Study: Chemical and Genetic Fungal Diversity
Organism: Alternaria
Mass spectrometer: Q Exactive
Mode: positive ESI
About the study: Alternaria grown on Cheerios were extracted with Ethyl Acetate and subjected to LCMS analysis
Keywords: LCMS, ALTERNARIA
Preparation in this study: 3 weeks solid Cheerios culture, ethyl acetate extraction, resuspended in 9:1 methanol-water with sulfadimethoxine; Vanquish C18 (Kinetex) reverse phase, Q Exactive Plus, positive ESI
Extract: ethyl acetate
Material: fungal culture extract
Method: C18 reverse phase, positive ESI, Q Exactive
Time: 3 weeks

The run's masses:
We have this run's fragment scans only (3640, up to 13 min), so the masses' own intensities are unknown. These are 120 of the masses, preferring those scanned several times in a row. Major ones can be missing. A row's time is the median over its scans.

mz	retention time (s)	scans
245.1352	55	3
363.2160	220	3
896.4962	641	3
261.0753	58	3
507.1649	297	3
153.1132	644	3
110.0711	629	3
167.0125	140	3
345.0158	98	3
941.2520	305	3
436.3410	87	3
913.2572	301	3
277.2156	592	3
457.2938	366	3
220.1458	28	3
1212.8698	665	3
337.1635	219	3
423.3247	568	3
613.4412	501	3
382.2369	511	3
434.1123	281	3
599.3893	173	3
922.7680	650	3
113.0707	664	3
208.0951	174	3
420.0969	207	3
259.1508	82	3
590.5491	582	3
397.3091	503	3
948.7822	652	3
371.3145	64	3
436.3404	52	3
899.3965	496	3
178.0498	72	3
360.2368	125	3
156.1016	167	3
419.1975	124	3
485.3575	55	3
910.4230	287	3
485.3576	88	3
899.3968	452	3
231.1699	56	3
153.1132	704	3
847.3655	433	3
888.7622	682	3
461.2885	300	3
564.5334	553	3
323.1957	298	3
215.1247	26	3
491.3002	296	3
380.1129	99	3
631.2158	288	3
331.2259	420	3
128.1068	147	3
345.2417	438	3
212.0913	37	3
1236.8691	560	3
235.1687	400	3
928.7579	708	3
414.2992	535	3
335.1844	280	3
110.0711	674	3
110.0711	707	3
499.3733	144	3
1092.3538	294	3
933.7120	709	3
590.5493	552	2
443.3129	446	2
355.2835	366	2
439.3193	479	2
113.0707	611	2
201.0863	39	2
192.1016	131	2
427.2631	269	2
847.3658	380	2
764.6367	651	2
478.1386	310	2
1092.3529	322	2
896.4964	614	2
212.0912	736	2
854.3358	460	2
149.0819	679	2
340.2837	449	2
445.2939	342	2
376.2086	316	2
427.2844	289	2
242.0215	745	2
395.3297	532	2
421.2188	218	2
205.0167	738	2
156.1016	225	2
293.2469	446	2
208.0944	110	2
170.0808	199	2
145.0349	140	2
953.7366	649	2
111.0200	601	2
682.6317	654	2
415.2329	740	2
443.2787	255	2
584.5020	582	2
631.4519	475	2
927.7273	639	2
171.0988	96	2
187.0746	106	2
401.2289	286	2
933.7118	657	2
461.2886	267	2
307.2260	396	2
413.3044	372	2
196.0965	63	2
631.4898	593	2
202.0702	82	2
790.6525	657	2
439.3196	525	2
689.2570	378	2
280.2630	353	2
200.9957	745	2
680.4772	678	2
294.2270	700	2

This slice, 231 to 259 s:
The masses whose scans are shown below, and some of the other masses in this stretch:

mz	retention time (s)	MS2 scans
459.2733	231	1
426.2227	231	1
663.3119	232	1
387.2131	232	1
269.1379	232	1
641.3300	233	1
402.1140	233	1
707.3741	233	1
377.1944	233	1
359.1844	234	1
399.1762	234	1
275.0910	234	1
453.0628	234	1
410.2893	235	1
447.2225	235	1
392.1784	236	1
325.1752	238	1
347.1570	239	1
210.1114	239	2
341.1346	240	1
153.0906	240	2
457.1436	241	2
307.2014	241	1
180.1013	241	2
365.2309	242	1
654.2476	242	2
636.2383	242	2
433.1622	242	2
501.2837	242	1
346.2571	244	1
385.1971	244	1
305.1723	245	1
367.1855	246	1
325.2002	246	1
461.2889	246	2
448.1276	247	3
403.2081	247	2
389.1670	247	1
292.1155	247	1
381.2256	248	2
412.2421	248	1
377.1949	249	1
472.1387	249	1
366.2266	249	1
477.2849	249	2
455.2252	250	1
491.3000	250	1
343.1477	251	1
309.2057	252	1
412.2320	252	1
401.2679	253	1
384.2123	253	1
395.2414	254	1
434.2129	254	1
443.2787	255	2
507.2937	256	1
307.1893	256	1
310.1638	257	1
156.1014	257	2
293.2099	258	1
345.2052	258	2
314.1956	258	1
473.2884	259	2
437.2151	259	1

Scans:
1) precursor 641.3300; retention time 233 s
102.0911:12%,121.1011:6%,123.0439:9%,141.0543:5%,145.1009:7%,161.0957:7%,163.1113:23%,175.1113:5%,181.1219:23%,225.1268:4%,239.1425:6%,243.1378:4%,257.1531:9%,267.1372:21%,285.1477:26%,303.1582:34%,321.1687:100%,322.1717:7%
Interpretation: The ion is C36H49O10+. Confidence 0.93.
Fragment ions: 123.0439 C7H7O2+; 141.0543 C7H9O3+; 145.1009 C11H13+; 161.0957 C11H13O+; 163.1113 C11H15O+; 175.1113 C12H15O+; 181.1219 C11H17O2+; 225.1268 C16H17O+; 239.1425 C17H19O+; 257.1531 C17H21O2+; 267.1372 C18H19O2+; 285.1477 C18H21O3+; 303.1582 C18H23O4+; 321.1687 C18H25O5+

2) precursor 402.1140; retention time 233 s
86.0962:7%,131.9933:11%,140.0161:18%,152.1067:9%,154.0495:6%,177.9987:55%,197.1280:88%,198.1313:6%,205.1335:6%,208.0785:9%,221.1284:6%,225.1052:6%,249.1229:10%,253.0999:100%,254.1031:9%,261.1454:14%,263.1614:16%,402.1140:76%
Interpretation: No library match. Tentative formulas, best first: C16H24N3O5S2+ 0.68. If right, neutral C16H23N3O5S2, [M+H]+. Under C16H24N3O5S2+: peaks explained: 253.0999 C12H17N2O2S+, 249.1229 C13H17N2O3+, 225.1052 C11H17N2OS+, 221.1284 C12H17N2O2+, 208.0785 C11H14NOS+, 205.1335 C12H17N2O+, 197.1280 C10H17N2O2+, 177.9987 C5H8NO2S2+, 154.0495 C7H8NO3+, 152.1067 C9H14NO+, 140.0161 C6H6NOS+, 86.0962 C5H12N+.

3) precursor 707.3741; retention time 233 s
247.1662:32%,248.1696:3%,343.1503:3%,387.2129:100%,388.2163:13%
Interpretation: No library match. Tentative formulas, best first: C39H56NaO10+ 0.54. If right, neutral C39H56O10, [M+Na]+. Under C39H56NaO10+: peaks explained: 387.2129 C21H32NaO5+, 247.1662 C14H24NaO2+.

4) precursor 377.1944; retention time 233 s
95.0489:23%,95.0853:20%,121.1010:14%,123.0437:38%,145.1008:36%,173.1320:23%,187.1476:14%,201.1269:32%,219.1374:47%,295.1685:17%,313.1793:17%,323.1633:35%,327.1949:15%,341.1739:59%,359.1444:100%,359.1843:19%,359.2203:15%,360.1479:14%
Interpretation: C21H29O6+; most likely C21H28O6 as [M+H]+. No structure assigned. Confidence 0.81.
Fragment ions: 95.0489 C6H7O+; 95.0853 C7H11+; 123.0437 C7H7O2+; 145.1008 C11H13+; 173.1320 C13H17+; 187.1476 C14H19+; 201.1269 C14H17O+; 219.1374 C14H19O2+; 295.1685 C20H23O2+; 313.1793 C20H25O3+ (loss of CH2O2 + H2O); 323.1633 C21H23O3+ (loss of 3 H2O); 341.1739 C21H25O4+ (loss of 2 H2O); 359.1843 C21H27O5+ (loss of H2O)

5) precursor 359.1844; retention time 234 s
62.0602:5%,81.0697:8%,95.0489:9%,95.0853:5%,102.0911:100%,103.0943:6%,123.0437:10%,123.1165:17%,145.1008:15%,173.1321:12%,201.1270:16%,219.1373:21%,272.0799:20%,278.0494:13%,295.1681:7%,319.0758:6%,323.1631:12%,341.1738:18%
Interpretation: Comes out with scan 4, and the two masses fit one molecule, C21H28O6, as [M+H]+ there and [M+H-H2O]+ here. The ion is then C21H27O5+.

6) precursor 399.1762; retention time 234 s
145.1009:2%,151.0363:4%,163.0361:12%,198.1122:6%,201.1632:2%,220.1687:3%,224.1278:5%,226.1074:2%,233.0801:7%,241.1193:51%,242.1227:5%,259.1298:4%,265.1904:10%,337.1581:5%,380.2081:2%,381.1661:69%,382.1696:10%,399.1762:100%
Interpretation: Comes out with scan 4, and together they fit one molecule, C21H28O6, as [M+H]+ there and [M+Na]+ here. Going by this scan only: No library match. No confident formula. Mass differences fit H2O to 381.1661.

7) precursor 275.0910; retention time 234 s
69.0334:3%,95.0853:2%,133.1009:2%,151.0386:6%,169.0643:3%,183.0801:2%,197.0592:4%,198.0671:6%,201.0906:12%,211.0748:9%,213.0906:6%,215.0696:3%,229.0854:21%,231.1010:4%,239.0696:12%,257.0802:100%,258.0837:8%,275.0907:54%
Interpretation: The ion is C15H15O5+. Confidence 1.00.
Fragment ions: 151.0386 C8H7O3+; 201.0906 C13H13O2+ (loss of C2H2O3); 211.0748 C14H11O2+ (loss of CH2O2 + H2O); 213.0906 C14H13O2+ (loss of CH2O3); 229.0854 C14H13O3+ (loss of CH2O2); 239.0696 C15H11O3+ (loss of 2 H2O); 257.0802 C15H13O4+ (loss of H2O); 275.0907 C15H15O5+ precursor

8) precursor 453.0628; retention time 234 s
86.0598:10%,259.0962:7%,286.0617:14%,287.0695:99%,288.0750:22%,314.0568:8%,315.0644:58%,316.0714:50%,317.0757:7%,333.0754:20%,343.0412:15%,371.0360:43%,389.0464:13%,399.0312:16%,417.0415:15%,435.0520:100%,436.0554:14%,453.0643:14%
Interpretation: C23H17O8S+; most likely C23H16O8S as [M+H]+. No structure assigned. Confidence 0.78.
Fragment ions: 286.0617 C19H10O3+•; 287.0695 C19H11O3+; 315.0644 C20H11O4+; 316.0714 C20H12O4+•; 333.0754 C20H13O5+; 343.0412 C21H11O3S+; 389.0464 C22H13O5S+ (loss of CH2O2 + H2O); 417.0415 C23H13O6S+ (loss of 2 H2O); 435.0520 C23H15O7S+ (loss of H2O); 453.0643 C23H17O8S+ precursor

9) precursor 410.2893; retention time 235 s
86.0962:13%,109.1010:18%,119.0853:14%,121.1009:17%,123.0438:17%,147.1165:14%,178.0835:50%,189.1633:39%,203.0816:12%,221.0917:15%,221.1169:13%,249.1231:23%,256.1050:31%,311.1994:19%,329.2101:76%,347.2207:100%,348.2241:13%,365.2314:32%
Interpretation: C23H40NO5+; most likely C23H36O5 as [M+NH4]+. No structure assigned. Confidence 0.92. Class: Prenol lipids.
Fragment ions: 109.1010 C8H13+; 119.0853 C9H11+; 123.0438 C7H7O2+; 147.1165 C11H15+; 189.1633 C14H21+; 221.1169 C13H17O3+; 311.1994 C21H27O2+; 329.2101 C21H29O3+; 347.2207 C21H31O4+; 365.2314 C21H33O5+ (loss of C2H7N)

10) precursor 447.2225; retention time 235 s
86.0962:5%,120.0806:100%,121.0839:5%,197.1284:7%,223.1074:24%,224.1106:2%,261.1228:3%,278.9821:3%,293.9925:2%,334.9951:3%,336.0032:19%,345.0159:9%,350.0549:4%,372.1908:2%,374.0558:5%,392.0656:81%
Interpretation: C22H31N4O6+; most likely C22H30N4O6 as [M+H]+. No structure assigned. This scan alone may not settle the call. Confidence 0.72.
Fragment ions: 86.0962 C5H12N+; 120.0806 C8H10N+; 197.1284 C10H17N2O2+; 223.1074 C11H15N2O3+

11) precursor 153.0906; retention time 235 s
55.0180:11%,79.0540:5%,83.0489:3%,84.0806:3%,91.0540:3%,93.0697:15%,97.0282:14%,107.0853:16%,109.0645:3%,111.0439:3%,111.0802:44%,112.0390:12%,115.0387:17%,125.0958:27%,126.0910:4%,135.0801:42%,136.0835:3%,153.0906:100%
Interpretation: The ion is C9H13O2+. Confidence 1.00.
Fragment ions: 55.0180 C3H3O+ (loss of C6H10O); 79.0540 C6H7+ (loss of C3H6O2); 83.0489 C5H7O+ (loss of C4H6O); 91.0540 C7H7+ (loss of C2H6O2); 93.0697 C7H9+ (loss of C2H4O2); 97.0282 C5H5O2+ (loss of C4H8); 107.0853 C8H11+ (loss of CH2O2); 109.0645 C7H9O+ (loss of C2H4O); 111.0439 C6H7O2+ (loss of C3H6); 111.0802 C7H11O+ (loss of C2H2O); 125.0958 C8H13O+ (loss of CO); 135.0801 C9H11O+ (loss of H2O); 153.0906 C9H13O2+ precursor

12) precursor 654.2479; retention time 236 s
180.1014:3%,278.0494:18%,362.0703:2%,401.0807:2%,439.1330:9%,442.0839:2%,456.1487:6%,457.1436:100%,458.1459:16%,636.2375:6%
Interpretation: C28H35F3N7O8+ fits the precursor's mass; [M+H]+ of C28H34F3N7O8. Structure not assigned.
Fragment ions: 636.2375 C28H33F3N7O7+ (loss of H2O)

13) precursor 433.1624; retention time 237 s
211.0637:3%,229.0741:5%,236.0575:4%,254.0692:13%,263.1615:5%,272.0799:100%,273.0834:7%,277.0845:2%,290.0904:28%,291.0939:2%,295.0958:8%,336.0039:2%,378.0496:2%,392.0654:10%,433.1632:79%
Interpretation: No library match. Tentative formulas, best first: C18H29N2O8S+ 0.09.

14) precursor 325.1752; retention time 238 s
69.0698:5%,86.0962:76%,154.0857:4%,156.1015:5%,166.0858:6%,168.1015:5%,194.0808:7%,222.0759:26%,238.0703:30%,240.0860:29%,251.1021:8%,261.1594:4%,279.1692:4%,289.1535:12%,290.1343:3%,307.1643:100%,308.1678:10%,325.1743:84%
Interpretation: C16H25N2O5+; most likely C16H24N2O5 as [M+H]+. No structure assigned. Confidence 0.74.
Fragment ions: 69.0698 C5H9+; 86.0962 C5H12N+; 156.1015 C8H14NO2+; 166.0858 C9H12NO2+; 168.1015 C9H14NO2+; 194.0808 C10H12NO3+; 222.0759 C11H12NO4+; 238.0703 C11H12NO5+ (loss of C5H13N); 240.0860 C11H14NO5+ (loss of C5H11N); 251.1021 C12H15N2O4+ (loss of C4H10O); 279.1692 C15H23N2O3+ (loss of CH2O2); 289.1535 C16H21N2O3+ (loss of 2 H2O); 307.1643 C16H23N2O4+ (loss of H2O); 325.1743 C16H25N2O5+ precursor

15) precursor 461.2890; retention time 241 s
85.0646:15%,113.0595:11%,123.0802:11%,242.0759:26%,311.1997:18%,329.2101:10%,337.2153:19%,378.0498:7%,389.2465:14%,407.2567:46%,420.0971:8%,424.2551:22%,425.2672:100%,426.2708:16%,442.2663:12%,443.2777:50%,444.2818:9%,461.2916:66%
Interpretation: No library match. No confident formula. Mass differences fit H2O to 443.2777, 2 H2O to 425.2672, 3 H2O to 407.2567. By mass alone: 123.0802 C8H11O+, 113.0595 C6H9O2+, 85.0646 C5H9O+.

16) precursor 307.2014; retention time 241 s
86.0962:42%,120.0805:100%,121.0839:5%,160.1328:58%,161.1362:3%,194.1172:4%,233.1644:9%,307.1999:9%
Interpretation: C17H27N2O3+; most likely C17H26N2O3 as [M+H]+. No structure assigned. Confidence 0.98.
Fragment ions: 86.0962 C5H12N+; 120.0805 C8H10N+; 160.1328 C8H18NO2+; 194.1172 C11H16NO2+; 233.1644 C14H21N2O+ (loss of C3H6O2); 307.1999 C17H27N2O3+ precursor
Ranked candidates for C17H26N2O3 [M+H]+: CCOC(=O)C(CC(C)C)NC(=O)C(N)Cc1ccccc1 (in silico), p=20%; other, p=80%

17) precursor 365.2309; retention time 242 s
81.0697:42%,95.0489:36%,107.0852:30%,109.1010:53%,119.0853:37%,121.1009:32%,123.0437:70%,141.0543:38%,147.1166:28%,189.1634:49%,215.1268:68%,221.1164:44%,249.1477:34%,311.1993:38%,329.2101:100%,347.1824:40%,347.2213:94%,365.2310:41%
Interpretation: The ion is C21H33O5+. Confidence 1.00.
Fragment ions: 81.0697 C6H9+; 95.0489 C6H7O+; 107.0852 C8H11+; 109.1010 C8H13+; 119.0853 C9H11+; 123.0437 C7H7O2+; 141.0543 C7H9O3+; 147.1166 C11H15+; 189.1634 C14H21+; 215.1268 C11H19O4+; 221.1164 C13H17O3+; 249.1477 C15H21O3+; 311.1993 C21H27O2+ (loss of 3 H2O); 329.2101 C21H29O3+ (loss of 2 H2O); 347.2213 C21H31O4+ (loss of H2O); 365.2310 C21H33O5+ precursor

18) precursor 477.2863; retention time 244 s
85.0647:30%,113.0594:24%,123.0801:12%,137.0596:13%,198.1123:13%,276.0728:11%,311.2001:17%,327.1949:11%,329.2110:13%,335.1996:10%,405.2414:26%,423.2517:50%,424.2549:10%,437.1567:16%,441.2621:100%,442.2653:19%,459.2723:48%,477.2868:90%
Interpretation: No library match. No confident formula. By mass alone: 137.0596 C8H9O2+, 123.0801 C8H11O+, 113.0594 C6H9O2+, 85.0647 C5H9O+.

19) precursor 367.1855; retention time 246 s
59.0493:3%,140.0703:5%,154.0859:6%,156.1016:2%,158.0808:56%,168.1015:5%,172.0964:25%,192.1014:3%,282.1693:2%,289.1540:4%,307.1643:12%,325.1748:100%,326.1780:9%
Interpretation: Best ion formula, uncertain: C18H27N2O6+. Confidence 0.65.
Fragment ions: 140.0703 C7H10NO2+; 154.0859 C8H12NO2+; 158.0808 C7H12NO3+; 168.1015 C9H14NO2+; 172.0964 C8H14NO3+; 289.1540 C16H21N2O3+ (loss of C2H6O3); 307.1643 C16H23N2O4+ (loss of C2H4O2); 325.1748 C16H25N2O5+ (loss of C2H2O)

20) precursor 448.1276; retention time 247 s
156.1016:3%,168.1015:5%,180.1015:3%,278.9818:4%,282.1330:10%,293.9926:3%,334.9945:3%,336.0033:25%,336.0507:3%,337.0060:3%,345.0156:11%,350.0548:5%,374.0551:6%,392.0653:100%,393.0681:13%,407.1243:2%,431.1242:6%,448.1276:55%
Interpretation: Likely metal adduct ion. Confidence 0.50.

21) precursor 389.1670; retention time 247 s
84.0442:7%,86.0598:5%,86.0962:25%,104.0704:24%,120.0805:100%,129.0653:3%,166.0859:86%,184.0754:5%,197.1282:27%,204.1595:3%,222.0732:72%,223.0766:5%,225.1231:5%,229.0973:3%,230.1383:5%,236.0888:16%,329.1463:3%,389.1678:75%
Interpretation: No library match. No confident formula. By mass alone: 120.0805 C8H10N+, 104.0704 C4H10NO2+, 86.0962 C5H12N+, 84.0442 C4H6NO+. Often a marker: 120.0805 (phenylalanine immonium); isomers are possible.

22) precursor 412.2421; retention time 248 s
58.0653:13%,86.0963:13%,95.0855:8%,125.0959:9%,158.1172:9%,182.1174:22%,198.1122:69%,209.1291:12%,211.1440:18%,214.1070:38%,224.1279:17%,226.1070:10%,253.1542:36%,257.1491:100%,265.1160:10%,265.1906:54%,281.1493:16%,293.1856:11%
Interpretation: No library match. No confident formula. By mass alone: 158.1172 C8H16NO2+, 125.0959 C8H13O+, 95.0855 C7H11+, 86.0963 C5H12N+, 58.0653 C3H8N+.

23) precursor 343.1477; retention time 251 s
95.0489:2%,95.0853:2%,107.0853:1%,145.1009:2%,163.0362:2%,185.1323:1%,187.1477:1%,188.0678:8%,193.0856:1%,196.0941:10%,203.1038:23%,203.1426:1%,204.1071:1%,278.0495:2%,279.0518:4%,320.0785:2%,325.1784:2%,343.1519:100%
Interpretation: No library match. No confident formula. By mass alone: 145.1009 C11H13+, 107.0853 C8H11+, 95.0853 C7H11+, 95.0489 C6H7O+.

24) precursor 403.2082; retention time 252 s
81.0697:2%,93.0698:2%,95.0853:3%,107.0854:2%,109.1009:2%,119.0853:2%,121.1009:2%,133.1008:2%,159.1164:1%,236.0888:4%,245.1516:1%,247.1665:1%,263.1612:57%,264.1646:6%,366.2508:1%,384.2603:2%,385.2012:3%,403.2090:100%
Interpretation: C21H32NaO6+; most likely C21H32O6 as [M+Na]+. No structure assigned. Confidence 0.87.
Fragment ions: 81.0697 C6H9+; 95.0853 C7H11+; 263.1612 C14H24NaO3+; 403.2090 C21H32NaO6+ precursor

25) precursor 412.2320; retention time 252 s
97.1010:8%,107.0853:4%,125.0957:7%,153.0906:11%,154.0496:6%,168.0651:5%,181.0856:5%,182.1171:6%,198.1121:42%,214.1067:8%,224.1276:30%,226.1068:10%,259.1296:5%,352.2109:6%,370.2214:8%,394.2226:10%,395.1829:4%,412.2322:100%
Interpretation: The ion is C21H34NO7+. Confidence 0.93.
Fragment ions: 97.1010 C7H13+; 107.0853 C8H11+; 125.0957 C8H13O+; 153.0906 C9H13O2+; 154.0496 C7H8NO3+; 168.0651 C8H10NO3+; 181.0856 C10H13O3+; 182.1171 C10H16NO2+; 198.1121 C10H16NO3+; 214.1067 C10H16NO4+; 224.1276 C12H18NO3+; 226.1068 C11H16NO4+; 352.2109 C19H30NO5+ (loss of C2H4O2); 370.2214 C19H32NO6+ (loss of C2H2O); 394.2226 C21H32NO6+ (loss of H2O); 412.2322 C21H34NO7+ precursor

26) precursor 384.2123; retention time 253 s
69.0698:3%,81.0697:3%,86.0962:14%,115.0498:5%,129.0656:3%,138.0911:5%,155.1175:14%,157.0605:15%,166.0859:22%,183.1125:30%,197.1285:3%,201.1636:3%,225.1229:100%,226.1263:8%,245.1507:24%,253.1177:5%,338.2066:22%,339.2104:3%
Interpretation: Formula C18H29N3O6 ([M+H]+), rings plus double bonds: 6. No structure assigned.
Fragment ions: 86.0962 C5H12N+; 115.0498 C4H7N2O2+; 138.0911 C8H12NO+; 155.1175 C8H15N2O+; 157.0605 C6H9N2O3+; 166.0859 C9H12NO2+; 183.1125 C9H15N2O2+; 225.1229 C11H17N2O3+; 253.1177 C12H17N2O4+; 338.2066 C17H28N3O4+ (loss of CH2O2)

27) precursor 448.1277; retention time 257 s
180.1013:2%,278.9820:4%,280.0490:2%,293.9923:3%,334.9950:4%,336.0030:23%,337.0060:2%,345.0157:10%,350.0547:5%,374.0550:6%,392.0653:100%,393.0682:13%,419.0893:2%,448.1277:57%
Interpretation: Likely metal adduct ion. Confidence 0.50.

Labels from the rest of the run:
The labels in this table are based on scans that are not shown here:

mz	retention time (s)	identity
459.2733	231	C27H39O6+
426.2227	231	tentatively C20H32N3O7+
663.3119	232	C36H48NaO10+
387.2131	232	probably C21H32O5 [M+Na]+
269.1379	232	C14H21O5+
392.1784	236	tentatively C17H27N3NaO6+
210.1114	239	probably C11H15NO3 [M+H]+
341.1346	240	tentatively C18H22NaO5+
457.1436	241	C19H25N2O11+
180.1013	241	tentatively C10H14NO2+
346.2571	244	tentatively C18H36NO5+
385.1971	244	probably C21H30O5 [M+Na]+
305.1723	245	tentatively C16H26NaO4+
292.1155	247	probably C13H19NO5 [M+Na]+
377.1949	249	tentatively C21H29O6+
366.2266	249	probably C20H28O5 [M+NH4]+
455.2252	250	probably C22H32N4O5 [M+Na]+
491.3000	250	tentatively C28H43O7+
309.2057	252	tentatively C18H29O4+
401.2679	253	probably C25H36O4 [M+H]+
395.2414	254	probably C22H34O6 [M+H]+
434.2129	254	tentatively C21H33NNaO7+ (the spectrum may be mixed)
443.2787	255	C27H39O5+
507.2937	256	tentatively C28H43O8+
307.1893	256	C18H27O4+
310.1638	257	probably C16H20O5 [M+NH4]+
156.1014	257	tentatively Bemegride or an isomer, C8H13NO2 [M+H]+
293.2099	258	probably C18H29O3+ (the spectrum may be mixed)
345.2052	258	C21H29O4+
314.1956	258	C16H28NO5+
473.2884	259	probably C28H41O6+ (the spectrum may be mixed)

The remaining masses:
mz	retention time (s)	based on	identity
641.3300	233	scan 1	C36H49O10+
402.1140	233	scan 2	not assigned
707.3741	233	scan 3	not assigned
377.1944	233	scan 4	probably C21H28O6 [M+H]+
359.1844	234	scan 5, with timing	probably [M+H-H2O]+ of the molecule that gives 377.1944 (C21H28O6)
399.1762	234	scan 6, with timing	probably [M+Na]+ of the molecule that gives 377.1944 (C21H28O6)
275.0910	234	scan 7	C15H15O5+
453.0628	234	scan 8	probably C23H16O8S [M+H]+
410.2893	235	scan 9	probably C23H36O5 [M+NH4]+
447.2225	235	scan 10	probably C22H30N4O6 [M+H]+
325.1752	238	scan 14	probably C16H24N2O5 [M+H]+
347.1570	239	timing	probably [M+Na]+ of the molecule that gives 325.1752 (C16H24N2O5)
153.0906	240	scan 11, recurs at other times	C9H13O2+ (perhaps background, or a peak's tail)
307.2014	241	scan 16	probably C17H26N2O3 [M+H]+
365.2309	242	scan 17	C21H33O5+
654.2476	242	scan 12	probably C28H34F3N7O8 [M+H]+
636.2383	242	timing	probably [M+H-H2O]+ of the molecule that gives 654.2476 (C28H34F3N7O8)
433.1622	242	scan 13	not assigned
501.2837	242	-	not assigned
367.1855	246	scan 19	tentatively C18H27N2O6+
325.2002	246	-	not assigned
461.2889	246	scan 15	not assigned
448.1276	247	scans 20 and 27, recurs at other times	probably a metal adduct ion (perhaps background, or a peak's tail)
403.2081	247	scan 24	probably C21H32O6 [M+Na]+
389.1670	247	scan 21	not assigned
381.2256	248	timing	probably [M+H]+ of the molecule that gives 403.2081 (C21H32O6)
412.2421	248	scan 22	not assigned
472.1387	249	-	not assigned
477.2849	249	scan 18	not assigned
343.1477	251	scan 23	not assigned
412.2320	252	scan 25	C21H34NO7+
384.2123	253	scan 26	probably C18H29N3O6 [M+H]+
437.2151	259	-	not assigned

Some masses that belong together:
- At 233 s, 3 masses probably come from one molecule, C21H28O6: 377.1944 [M+H]+, 399.1762 [M+Na]+ and 359.1844 [M+H-H2O]+.
- At 238 s, 2 masses probably come from one molecule, C16H24N2O5: 325.1752 [M+H]+ and 347.1570 [M+Na]+.
- At 242 s, 2 masses probably come from one molecule, C28H34F3N7O8: 654.2476 [M+H]+ and 636.2383 [M+H-H2O]+.
- At 247 s, 2 masses probably come from one molecule, C21H32O6: 403.2081 [M+Na]+ and 381.2256 [M+H]+.